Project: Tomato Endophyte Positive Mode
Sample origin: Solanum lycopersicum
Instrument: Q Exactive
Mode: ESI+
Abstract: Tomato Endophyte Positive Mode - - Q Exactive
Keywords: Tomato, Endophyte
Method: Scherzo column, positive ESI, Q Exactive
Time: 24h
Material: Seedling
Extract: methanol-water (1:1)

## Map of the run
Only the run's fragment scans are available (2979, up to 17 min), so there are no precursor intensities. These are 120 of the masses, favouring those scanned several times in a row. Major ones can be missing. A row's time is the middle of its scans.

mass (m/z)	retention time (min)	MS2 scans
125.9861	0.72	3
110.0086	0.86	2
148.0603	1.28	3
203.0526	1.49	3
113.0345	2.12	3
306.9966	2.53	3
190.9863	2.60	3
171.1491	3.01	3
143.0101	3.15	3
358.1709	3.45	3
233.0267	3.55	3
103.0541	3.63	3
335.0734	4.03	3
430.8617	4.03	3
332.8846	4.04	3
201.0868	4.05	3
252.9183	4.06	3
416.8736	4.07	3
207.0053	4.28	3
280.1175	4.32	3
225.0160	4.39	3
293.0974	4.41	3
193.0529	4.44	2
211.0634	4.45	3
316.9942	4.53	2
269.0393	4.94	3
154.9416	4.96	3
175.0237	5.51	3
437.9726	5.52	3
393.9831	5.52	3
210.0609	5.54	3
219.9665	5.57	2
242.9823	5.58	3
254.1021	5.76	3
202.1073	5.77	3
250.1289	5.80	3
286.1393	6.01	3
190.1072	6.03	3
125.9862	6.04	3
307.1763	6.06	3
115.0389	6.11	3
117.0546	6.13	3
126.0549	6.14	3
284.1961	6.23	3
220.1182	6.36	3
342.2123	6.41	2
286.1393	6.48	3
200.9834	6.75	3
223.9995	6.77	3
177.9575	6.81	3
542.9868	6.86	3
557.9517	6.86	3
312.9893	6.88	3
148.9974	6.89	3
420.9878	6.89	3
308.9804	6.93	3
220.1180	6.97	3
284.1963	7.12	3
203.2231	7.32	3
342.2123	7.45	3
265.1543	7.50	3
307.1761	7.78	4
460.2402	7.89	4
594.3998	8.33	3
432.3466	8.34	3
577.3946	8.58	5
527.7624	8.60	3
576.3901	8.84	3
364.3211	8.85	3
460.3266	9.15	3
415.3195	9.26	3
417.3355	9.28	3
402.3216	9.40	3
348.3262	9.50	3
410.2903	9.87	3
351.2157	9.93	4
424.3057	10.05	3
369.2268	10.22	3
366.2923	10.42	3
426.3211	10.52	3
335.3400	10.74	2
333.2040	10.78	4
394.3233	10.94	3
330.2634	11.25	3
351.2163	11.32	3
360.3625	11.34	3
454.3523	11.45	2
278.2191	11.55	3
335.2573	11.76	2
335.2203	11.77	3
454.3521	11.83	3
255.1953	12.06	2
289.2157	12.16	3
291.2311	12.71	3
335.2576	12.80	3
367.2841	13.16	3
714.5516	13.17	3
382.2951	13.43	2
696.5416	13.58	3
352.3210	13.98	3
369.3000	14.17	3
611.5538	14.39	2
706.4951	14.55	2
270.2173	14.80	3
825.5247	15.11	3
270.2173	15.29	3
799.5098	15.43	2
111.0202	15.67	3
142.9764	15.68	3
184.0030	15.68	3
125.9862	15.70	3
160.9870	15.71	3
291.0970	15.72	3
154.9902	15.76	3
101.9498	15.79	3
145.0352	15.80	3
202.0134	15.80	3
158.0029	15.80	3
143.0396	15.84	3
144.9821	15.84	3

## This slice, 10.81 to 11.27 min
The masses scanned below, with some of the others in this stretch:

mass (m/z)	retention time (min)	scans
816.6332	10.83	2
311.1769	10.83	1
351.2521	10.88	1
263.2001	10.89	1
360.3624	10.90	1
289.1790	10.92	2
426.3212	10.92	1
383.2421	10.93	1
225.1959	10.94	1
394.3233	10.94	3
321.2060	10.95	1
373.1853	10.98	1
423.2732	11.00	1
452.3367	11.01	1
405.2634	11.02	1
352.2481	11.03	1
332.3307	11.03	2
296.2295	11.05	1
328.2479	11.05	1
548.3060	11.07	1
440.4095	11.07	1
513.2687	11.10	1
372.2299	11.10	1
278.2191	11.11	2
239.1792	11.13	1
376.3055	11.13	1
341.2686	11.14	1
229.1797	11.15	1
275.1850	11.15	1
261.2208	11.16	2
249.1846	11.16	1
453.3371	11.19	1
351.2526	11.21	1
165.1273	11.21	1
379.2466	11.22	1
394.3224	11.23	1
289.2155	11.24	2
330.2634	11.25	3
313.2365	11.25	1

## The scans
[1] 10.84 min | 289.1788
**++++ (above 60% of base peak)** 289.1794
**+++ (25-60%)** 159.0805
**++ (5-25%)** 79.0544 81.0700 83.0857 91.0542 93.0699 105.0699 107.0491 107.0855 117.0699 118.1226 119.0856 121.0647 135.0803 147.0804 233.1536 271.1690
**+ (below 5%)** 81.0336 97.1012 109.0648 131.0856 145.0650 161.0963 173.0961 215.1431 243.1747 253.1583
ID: Composition C18H25O3+; not identified further. (p = 1.00).
Annotated peaks:
  289.1794 C18H25O3+ precursor
  271.1690 C18H23O2+ (loss of H2O)
  253.1583 C18H21O+ (loss of 2 H2O)
  243.1747 C17H23O+ (loss of CH2O2)
  233.1536 C15H21O2+ (loss of C3H4O)
  215.1431 C15H19O+ (loss of C3H6O2)
  173.0961 C12H13O+
  161.0963 C11H13O+
  159.0805 C11H11O+
  147.0804 C10H11O+
  145.0650 C10H9O+
  135.0803 C9H11O+
  131.0856 C10H11+
  121.0647 C8H9O+
  119.0856 C9H11+
  117.0699 C9H9+
  109.0648 C7H9O+
  107.0855 C8H11+
  107.0491 C7H7O+
  105.0699 C8H9+
  97.1012 C7H13+
  93.0699 C7H9+
  91.0542 C7H7+
  83.0857 C6H11+
  81.0700 C6H9+
  81.0336 C5H5O+
  79.0544 C6H7+

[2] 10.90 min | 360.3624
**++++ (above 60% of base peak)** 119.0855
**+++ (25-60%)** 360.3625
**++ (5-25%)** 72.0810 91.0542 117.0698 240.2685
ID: Composition C25H46N+; not identified further. (p = 1.00). Likely class: Benzene and substituted derivatives.
Annotated peaks:
  360.3625 C25H46N+ precursor
  240.2685 C16H34N+
  119.0855 C9H11+
  117.0698 C9H9+
  91.0542 C7H7+
  72.0810 C4H10N+

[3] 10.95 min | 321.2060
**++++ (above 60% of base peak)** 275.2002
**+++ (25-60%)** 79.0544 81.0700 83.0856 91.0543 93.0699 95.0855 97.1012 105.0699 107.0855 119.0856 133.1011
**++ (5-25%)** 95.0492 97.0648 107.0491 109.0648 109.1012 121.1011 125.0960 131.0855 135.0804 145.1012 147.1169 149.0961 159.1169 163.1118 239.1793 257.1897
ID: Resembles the [M+H-2H2O]+ spectrum of FA 18:2;O3 (m/z 293.2111); the precursor differs by +CO. (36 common, 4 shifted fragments) Ion formula C19H29O4+.
Annotated peaks:
  275.2002 C18H27O2+ (loss of CH2O2)
  257.1897 C18H25O+ (loss of CH2O2 + H2O)
  239.1793 C18H23+
  163.1118 C11H15O+
  159.1169 C12H15+
  149.0961 C10H13O+
  147.1169 C11H15+
  145.1012 C11H13+
  135.0804 C9H11O+
  133.1011 C10H13+
  131.0855 C10H11+
  125.0960 C8H13O+
  121.1011 C9H13+
  119.0856 C9H11+
  109.1012 C8H13+
  109.0648 C7H9O+
  107.0855 C8H11+
  107.0491 C7H7O+
  105.0699 C8H9+
  97.1012 C7H13+
  97.0648 C6H9O+
  95.0855 C7H11+
  95.0492 C6H7O+
  93.0699 C7H9+
  91.0543 C7H7+
  83.0856 C6H11+
  81.0700 C6H9+
  79.0544 C6H7+

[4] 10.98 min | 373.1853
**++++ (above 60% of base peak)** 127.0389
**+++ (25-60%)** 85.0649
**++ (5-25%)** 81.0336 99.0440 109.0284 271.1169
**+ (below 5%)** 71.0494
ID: Composition C18H29O8+; not identified further. (p = 0.99).
Annotated peaks:
  271.1169 C13H19O6+
  127.0389 C6H7O3+
  109.0284 C6H5O2+
  99.0440 C5H7O2+
  85.0649 C5H9O+
  81.0336 C5H5O+

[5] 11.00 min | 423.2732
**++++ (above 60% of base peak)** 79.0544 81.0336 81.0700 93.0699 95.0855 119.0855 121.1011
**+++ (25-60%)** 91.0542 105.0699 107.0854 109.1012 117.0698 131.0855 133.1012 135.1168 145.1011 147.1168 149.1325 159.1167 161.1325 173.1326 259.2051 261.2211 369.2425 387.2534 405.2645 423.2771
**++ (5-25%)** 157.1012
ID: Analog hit: cholic acid | CC(CCC(=O)O)C1CCC2C3C(O)CC4CC(O)CCC4(C)C3CC(O)C12C | [M+H]+ | delta +13.9793 | +O -H2. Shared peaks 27, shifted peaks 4. That gives C24H38O6 ([M+H]+). The link is tentative.
Annotated peaks:
  423.2771 C24H39O6+ precursor
  173.1326 C13H17+
  161.1325 C12H17+
  159.1167 C12H15+
  157.1012 C12H13+
  147.1168 C11H15+
  145.1011 C11H13+
  135.1168 C10H15+
  133.1012 C10H13+
  131.0855 C10H11+
  121.1011 C9H13+
  119.0855 C9H11+
  117.0698 C9H9+
  109.1012 C8H13+
  107.0854 C8H11+
  105.0699 C8H9+
  95.0855 C7H11+
  93.0699 C7H9+
  91.0542 C7H7+
  81.0700 C6H9+
  81.0336 C5H5O+
  79.0544 C6H7+

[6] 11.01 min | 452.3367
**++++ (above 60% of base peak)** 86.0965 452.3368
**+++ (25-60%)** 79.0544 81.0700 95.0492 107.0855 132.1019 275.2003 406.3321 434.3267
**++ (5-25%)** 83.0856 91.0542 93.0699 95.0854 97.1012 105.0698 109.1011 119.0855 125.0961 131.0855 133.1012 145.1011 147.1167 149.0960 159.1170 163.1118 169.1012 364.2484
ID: C26H46NO5+; most likely C26H45NO5 as [M+H]+. No structure assigned. (p = 0.84).
Annotated peaks:
  452.3368 C26H46NO5+ precursor
  434.3267 C26H44NO4+ (loss of H2O)
  406.3321 C25H44NO3+ (loss of CH2O2)
  364.2484 C21H34NO4+ (loss of C5H12O)
  275.2003 C18H27O2+
  169.1012 C13H13+
  163.1118 C11H15O+
  159.1170 C12H15+
  149.0960 C10H13O+
  147.1167 C11H15+
  145.1011 C11H13+
  133.1012 C10H13+
  132.1019 C6H14NO2+
  131.0855 C10H11+
  125.0961 C8H13O+
  119.0855 C9H11+
  109.1011 C8H13+
  107.0855 C8H11+
  105.0698 C8H9+
  97.1012 C7H13+
  95.0854 C7H11+
  95.0492 C6H7O+
  93.0699 C7H9+
  91.0542 C7H7+
  86.0965 C5H12N+
  83.0856 C6H11+
  81.0700 C6H9+
  79.0544 C6H7+

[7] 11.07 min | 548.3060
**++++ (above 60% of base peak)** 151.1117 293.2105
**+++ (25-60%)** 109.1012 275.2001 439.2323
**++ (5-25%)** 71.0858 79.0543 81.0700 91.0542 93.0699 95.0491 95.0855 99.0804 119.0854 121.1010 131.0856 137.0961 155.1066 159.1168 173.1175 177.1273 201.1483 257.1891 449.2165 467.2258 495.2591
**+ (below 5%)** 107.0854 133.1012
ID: C26H46NO11+; most likely C26H42O11 as [M+NH4]+. No structure assigned. (p = 0.96).
Annotated peaks:
  495.2591 C26H39O9+ (loss of 2 H2O + NH3)
  467.2258 C24H35O9+
  449.2165 C24H33O8+
  439.2323 C23H35O8+
  293.2105 C18H29O3+
  275.2001 C18H27O2+
  257.1891 C18H25O+
  201.1483 C11H21O3+
  177.1273 C12H17O+
  173.1175 C9H17O3+
  159.1168 C12H15+
  155.1066 C9H15O2+
  151.1117 C10H15O+
  137.0961 C9H13O+
  133.1012 C10H13+
  131.0856 C10H11+
  121.1010 C9H13+
  119.0854 C9H11+
  109.1012 C8H13+
  107.0854 C8H11+
  99.0804 C6H11O+
  95.0855 C7H11+
  95.0491 C6H7O+
  93.0699 C7H9+
  91.0542 C7H7+
  81.0700 C6H9+
  79.0543 C6H7+
  71.0858 C5H11+

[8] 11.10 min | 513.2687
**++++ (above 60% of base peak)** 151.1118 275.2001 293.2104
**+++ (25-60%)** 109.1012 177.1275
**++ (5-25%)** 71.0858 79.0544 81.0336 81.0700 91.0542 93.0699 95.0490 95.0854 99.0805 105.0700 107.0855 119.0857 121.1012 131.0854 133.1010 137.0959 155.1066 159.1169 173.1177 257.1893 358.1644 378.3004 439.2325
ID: Appears at about the same time as scan 7, and the two masses fit one molecule, C26H42O11, as [M+NH4]+ there and [M+H-H2O]+ here. That would make the ion C26H41O10+.
Annotated peaks:
  439.2325 C23H35O8+ (loss of C3H6O2)
  293.2104 C18H29O3+
  275.2001 C18H27O2+
  257.1893 C18H25O+
  177.1275 C12H17O+
  173.1177 C9H17O3+
  159.1169 C12H15+
  155.1066 C9H15O2+
  151.1118 C10H15O+
  137.0959 C9H13O+
  133.1010 C10H13+
  131.0854 C10H11+
  121.1012 C9H13+
  119.0857 C9H11+
  109.1012 C8H13+
  107.0855 C8H11+
  105.0700 C8H9+
  99.0805 C6H11O+
  95.0854 C7H11+
  95.0490 C6H7O+
  93.0699 C7H9+
  91.0542 C7H7+
  81.0700 C6H9+
  81.0336 C5H5O+
  79.0544 C6H7+
  71.0858 C5H11+

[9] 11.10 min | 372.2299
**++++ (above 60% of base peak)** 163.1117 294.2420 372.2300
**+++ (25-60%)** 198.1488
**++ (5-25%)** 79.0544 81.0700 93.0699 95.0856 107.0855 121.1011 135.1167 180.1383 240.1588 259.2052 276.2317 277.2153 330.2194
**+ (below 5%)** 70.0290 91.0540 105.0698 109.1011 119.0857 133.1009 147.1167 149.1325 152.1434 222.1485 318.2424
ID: Precursor loses C2H2O to 330.2194. Low-mass fragments fit 163.1117 C11H15O+, 152.1434 C10H18N+, 149.1325 C11H17+, 147.1167 C11H15+, 135.1167 C10H15+, 133.1009 C10H13+, 121.1011 C9H13+, 119.0857 C9H11+, 109.1011 C8H13+, 107.0855 C8H11+, 105.0698 C8H9+, 95.0856 C7H11+, 93.0699 C7H9+, 91.0540 C7H7+, 81.0700 C6H9+, 79.0544 C6H7+, 70.0290 C3H4NO+. Candidate ion formulas, none certain: C19H35NO4P+, score 0.15. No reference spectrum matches.

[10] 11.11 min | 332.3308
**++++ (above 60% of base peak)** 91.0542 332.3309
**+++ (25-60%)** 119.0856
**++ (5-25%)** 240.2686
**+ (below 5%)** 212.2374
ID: Composition C23H42N+; not identified further. (p = 1.00). Likely class: Benzene and substituted derivatives.
Annotated peaks:
  332.3309 C23H42N+ precursor
  240.2686 C16H34N+ (loss of C7H8)
  212.2374 C14H30N+
  119.0856 C9H11+
  91.0542 C7H7+

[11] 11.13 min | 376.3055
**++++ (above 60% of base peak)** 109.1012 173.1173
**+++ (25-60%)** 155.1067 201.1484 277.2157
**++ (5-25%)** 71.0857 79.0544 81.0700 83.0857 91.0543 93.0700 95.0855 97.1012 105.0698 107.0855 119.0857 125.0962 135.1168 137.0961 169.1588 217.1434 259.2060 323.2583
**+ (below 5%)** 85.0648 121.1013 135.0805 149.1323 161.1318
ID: C20H42NO5+; most likely C20H38O5 as [M+NH4]+. No structure assigned. (p = 0.91).
Annotated peaks:
  323.2583 C20H35O3+ (loss of 2 H2O + NH3)
  277.2157 C18H29O2+
  259.2060 C18H27O+
  217.1434 C11H21O4+
  201.1484 C11H21O3+
  173.1173 C9H17O3+
  169.1588 C11H21O+
  161.1318 C12H17+
  155.1067 C9H15O2+
  149.1323 C11H17+
  137.0961 C9H13O+
  135.1168 C10H15+
  135.0805 C9H11O+
  125.0962 C8H13O+
  121.1013 C9H13+
  119.0857 C9H11+
  109.1012 C8H13+
  107.0855 C8H11+
  105.0698 C8H9+
  97.1012 C7H13+
  95.0855 C7H11+
  93.0700 C7H9+
  91.0543 C7H7+
  85.0648 C5H9O+
  83.0857 C6H11+
  81.0700 C6H9+
  79.0544 C6H7+
  71.0857 C5H11+

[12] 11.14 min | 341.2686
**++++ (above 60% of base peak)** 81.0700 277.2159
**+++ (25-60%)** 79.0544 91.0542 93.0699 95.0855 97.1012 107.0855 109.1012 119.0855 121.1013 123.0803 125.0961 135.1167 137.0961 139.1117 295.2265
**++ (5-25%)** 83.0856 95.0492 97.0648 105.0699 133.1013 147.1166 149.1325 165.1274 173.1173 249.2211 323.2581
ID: Comes out with scan 11, and the two masses fit one molecule, C20H38O5, as [M+NH4]+ there and [M+H-H2O]+ here. Without that clue: Tentatively the lipid FA 18:2;O2 ethyl ester (C20H36O4, [M+H]+). (p = 0.52).
Annotated peaks:
  323.2581 C20H35O3+ (loss of H2O)
  295.2265 C18H31O3+ (loss of C2H6O)
  277.2159 C18H29O2+
  249.2211 C17H29O+ (loss of C3H8O3)
  173.1173 C9H17O3+
  165.1274 C11H17O+
  149.1325 C11H17+
  147.1166 C11H15+
  139.1117 C9H15O+
  137.0961 C9H13O+
  135.1167 C10H15+
  133.1013 C10H13+
  125.0961 C8H13O+
  123.0803 C8H11O+
  121.1013 C9H13+
  119.0855 C9H11+
  109.1012 C8H13+
  107.0855 C8H11+
  105.0699 C8H9+
  97.1012 C7H13+
  97.0648 C6H9O+
  95.0855 C7H11+
  95.0492 C6H7O+
  93.0699 C7H9+
  91.0542 C7H7+
  83.0856 C6H11+
  81.0700 C6H9+
  79.0544 C6H7+

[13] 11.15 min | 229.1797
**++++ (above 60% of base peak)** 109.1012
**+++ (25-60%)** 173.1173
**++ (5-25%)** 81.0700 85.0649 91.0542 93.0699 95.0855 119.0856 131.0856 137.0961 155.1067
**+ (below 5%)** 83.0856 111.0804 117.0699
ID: C13H25O3+; most likely C13H24O3 as [M+H]+. No structure assigned. (p = 0.93). Likely class: Fatty Acyls.
Annotated peaks:
  173.1173 C9H17O3+ (loss of C4H8)
  155.1067 C9H15O2+ (loss of C4H10O)
  131.0856 C10H11+
  119.0856 C9H11+
  117.0699 C9H9+
  109.1012 C8H13+
  95.0855 C7H11+
  93.0699 C7H9+
  91.0542 C7H7+
  85.0649 C5H9O+
  83.0856 C6H11+
  81.0700 C6H9+
Possible structures for C13H24O3 [M+H]+ (probability):
  butyl 9-oxononanoate, CCCCOC(=O)CCCCCCCC=O, p=0.15
  butyl 8-oxononanoate, CCCCOC(=O)CCCCCCC(C)=O, p=0.05
  not listed, p=0.80

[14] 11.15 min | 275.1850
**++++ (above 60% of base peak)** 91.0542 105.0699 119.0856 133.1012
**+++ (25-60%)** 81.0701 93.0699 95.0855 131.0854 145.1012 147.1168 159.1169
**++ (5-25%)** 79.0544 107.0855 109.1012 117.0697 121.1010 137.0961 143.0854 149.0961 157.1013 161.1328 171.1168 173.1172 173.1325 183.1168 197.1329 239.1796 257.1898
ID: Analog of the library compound (CC1C2=CC(=O)OC2(O)CC2C1C(O)CC1C(C)(CO)CCCC21C); mass difference -76.0313, -C6H4. (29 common, 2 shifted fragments) That gives C14H26O5 ([M+H]+). The link is tentative.
Annotated peaks:
  173.1325 C13H17+
  171.1168 C13H15+
  161.1328 C12H17+
  159.1169 C12H15+
  157.1013 C12H13+
  149.0961 C10H13O+
  147.1168 C11H15+
  145.1012 C11H13+
  143.0854 C11H11+
  133.1012 C10H13+
  131.0854 C10H11+
  121.1010 C9H13+
  119.0856 C9H11+
  117.0697 C9H9+
  109.1012 C8H13+
  107.0855 C8H11+
  105.0699 C8H9+
  95.0855 C7H11+
  93.0699 C7H9+
  91.0542 C7H7+
  81.0701 C6H9+
  79.0544 C6H7+

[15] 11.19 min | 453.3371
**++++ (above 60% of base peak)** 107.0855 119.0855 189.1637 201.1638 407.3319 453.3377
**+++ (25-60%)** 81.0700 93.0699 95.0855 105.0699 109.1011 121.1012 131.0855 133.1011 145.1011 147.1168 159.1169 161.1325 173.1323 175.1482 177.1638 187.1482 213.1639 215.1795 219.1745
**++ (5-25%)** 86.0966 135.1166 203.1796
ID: Precursor ion composition C30H45O3+; no structure assigned.
Annotated peaks:
  453.3377 C30H45O3+ precursor
  407.3319 C29H43O+ (loss of CH2O2)
  219.1745 C15H23O+
  215.1795 C16H23+
  213.1639 C16H21+
  203.1796 C15H23+
  201.1638 C15H21+
  189.1637 C14H21+
  187.1482 C14H19+
  177.1638 C13H21+
  175.1482 C13H19+
  173.1323 C13H17+
  161.1325 C12H17+
  159.1169 C12H15+
  147.1168 C11H15+
  145.1011 C11H13+
  135.1166 C10H15+
  133.1011 C10H13+
  131.0855 C10H11+
  121.1012 C9H13+
  119.0855 C9H11+
  109.1011 C8H13+
  107.0855 C8H11+
  105.0699 C8H9+
  95.0855 C7H11+
  93.0699 C7H9+
  81.0700 C6H9+

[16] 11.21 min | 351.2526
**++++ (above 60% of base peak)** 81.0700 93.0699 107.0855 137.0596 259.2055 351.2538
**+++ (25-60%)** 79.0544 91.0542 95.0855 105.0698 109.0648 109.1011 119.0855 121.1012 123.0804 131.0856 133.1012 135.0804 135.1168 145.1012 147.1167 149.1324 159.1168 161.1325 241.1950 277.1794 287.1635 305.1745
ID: Tentatively the lipid MG 18:4 (C21H34O4, [M+H]+). (p = 0.51).
Annotated peaks:
  351.2538 C21H35O4+ precursor
  277.1794 C17H25O3+ (loss of C4H10O)
  259.2055 C18H27O+ (loss of C3H8O3)
  241.1950 C18H25+
  161.1325 C12H17+
  159.1168 C12H15+
  149.1324 C11H17+
  147.1167 C11H15+
  145.1012 C11H13+
  137.0596 C8H9O2+
  135.1168 C10H15+
  135.0804 C9H11O+
  133.1012 C10H13+
  131.0856 C10H11+
  123.0804 C8H11O+
  121.1012 C9H13+
  119.0855 C9H11+
  109.1011 C8H13+
  109.0648 C7H9O+
  107.0855 C8H11+
  105.0698 C8H9+
  95.0855 C7H11+
  93.0699 C7H9+
  91.0542 C7H7+
  81.0700 C6H9+
  79.0544 C6H7+

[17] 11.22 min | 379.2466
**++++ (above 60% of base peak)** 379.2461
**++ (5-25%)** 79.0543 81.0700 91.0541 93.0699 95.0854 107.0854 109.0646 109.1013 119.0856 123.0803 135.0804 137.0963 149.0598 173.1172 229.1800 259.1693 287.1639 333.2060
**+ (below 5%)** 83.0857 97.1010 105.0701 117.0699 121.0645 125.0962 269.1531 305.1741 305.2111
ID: Tentative composition C22H35O5+. A better scan would help confirm this. (p = 0.85).
Annotated peaks:
  379.2461 C22H35O5+ precursor
  333.2060 C20H29O4+ (loss of C2H6O)
  305.2111 C19H29O3+ (loss of C3H6O2)
  305.1741 C18H25O4+ (loss of C4H10O)
  259.1693 C17H23O2+
  229.1800 C13H25O3+
  173.1172 C9H17O3+
  149.0598 C9H9O2+
  137.0963 C9H13O+
  135.0804 C9H11O+
  125.0962 C8H13O+
  123.0803 C8H11O+
  121.0645 C8H9O+
  119.0856 C9H11+
  117.0699 C9H9+
  109.1013 C8H13+
  109.0646 C7H9O+
  107.0854 C8H11+
  105.0701 C8H9+
  97.1010 C7H13+
  95.0854 C7H11+
  93.0699 C7H9+
  91.0541 C7H7+
  83.0857 C6H11+
  81.0700 C6H9+
  79.0543 C6H7+

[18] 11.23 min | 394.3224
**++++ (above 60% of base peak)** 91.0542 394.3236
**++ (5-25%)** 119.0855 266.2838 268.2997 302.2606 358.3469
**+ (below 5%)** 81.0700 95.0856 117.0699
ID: Tentative composition C25H45ClN+. (p = 0.60). Likely class: Benzene and substituted derivatives.
Annotated peaks:
  394.3236 C25H45ClN+ precursor
  358.3469 C25H44N+ (loss of HCl)
  302.2606 C18H37ClN+ (loss of C7H8)
  268.2997 C18H38N+
  266.2838 C18H36N+
  119.0855 C9H11+
  117.0699 C9H9+
  91.0542 C7H7+
  81.0700 C6H9+

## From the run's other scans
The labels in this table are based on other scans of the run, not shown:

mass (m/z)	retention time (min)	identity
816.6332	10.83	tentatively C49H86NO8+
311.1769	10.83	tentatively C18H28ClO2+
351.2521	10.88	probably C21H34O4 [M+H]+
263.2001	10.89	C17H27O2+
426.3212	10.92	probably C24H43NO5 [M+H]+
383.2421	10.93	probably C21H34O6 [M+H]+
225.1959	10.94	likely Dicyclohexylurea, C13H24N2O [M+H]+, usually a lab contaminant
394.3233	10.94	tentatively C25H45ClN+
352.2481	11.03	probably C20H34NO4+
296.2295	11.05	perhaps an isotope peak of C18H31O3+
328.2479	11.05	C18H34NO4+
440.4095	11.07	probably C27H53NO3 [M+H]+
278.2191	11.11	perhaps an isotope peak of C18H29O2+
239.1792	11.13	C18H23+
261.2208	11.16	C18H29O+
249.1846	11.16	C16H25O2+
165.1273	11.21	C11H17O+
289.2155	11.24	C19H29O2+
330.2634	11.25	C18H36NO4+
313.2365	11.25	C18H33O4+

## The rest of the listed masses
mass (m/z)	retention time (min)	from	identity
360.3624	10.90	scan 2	C25H46N+
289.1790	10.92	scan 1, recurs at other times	C18H25O3+ (perhaps background, or a peak's tail)
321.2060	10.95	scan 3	C19H29O4+
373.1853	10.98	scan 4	C18H29O8+
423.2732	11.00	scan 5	probably C24H38O6 [M+H]+
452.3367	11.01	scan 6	probably C26H45NO5 [M+H]+
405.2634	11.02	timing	probably [M+H-H2O]+ of the molecule that gives 423.2732 (C24H38O6)
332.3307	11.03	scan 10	C23H42N+
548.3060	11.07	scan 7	probably C26H42O11 [M+NH4]+
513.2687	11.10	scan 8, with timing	probably [M+H-H2O]+ of the molecule that gives 548.3060 (C26H42O11)
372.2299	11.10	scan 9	no label
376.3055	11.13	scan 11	probably C20H38O5 [M+NH4]+
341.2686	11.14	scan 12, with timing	tentatively FA 18:2;O2 ethyl ester, C20H36O4 [M+H]+, though it may just be [M+H-H2O]+ of the molecule that gives 376.3055 (C20H38O5)
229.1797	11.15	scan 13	probably C13H24O3 [M+H]+
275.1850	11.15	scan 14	probably C14H26O5 [M+H]+
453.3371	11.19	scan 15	C30H45O3+
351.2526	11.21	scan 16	tentatively MG 18:4, C21H34O4 [M+H]+
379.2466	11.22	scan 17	tentatively C22H35O5+
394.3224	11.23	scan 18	tentatively C25H45ClN+

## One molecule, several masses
- At 11.00 min, 2 masses probably come from one molecule, C24H38O6: 423.2732 [M+H]+ and 405.2634 [M+H-H2O]+.
- At 11.07 min, 2 masses probably come from one molecule, C26H42O11: 548.3060 [M+NH4]+ and 513.2687 [M+H-H2O]+.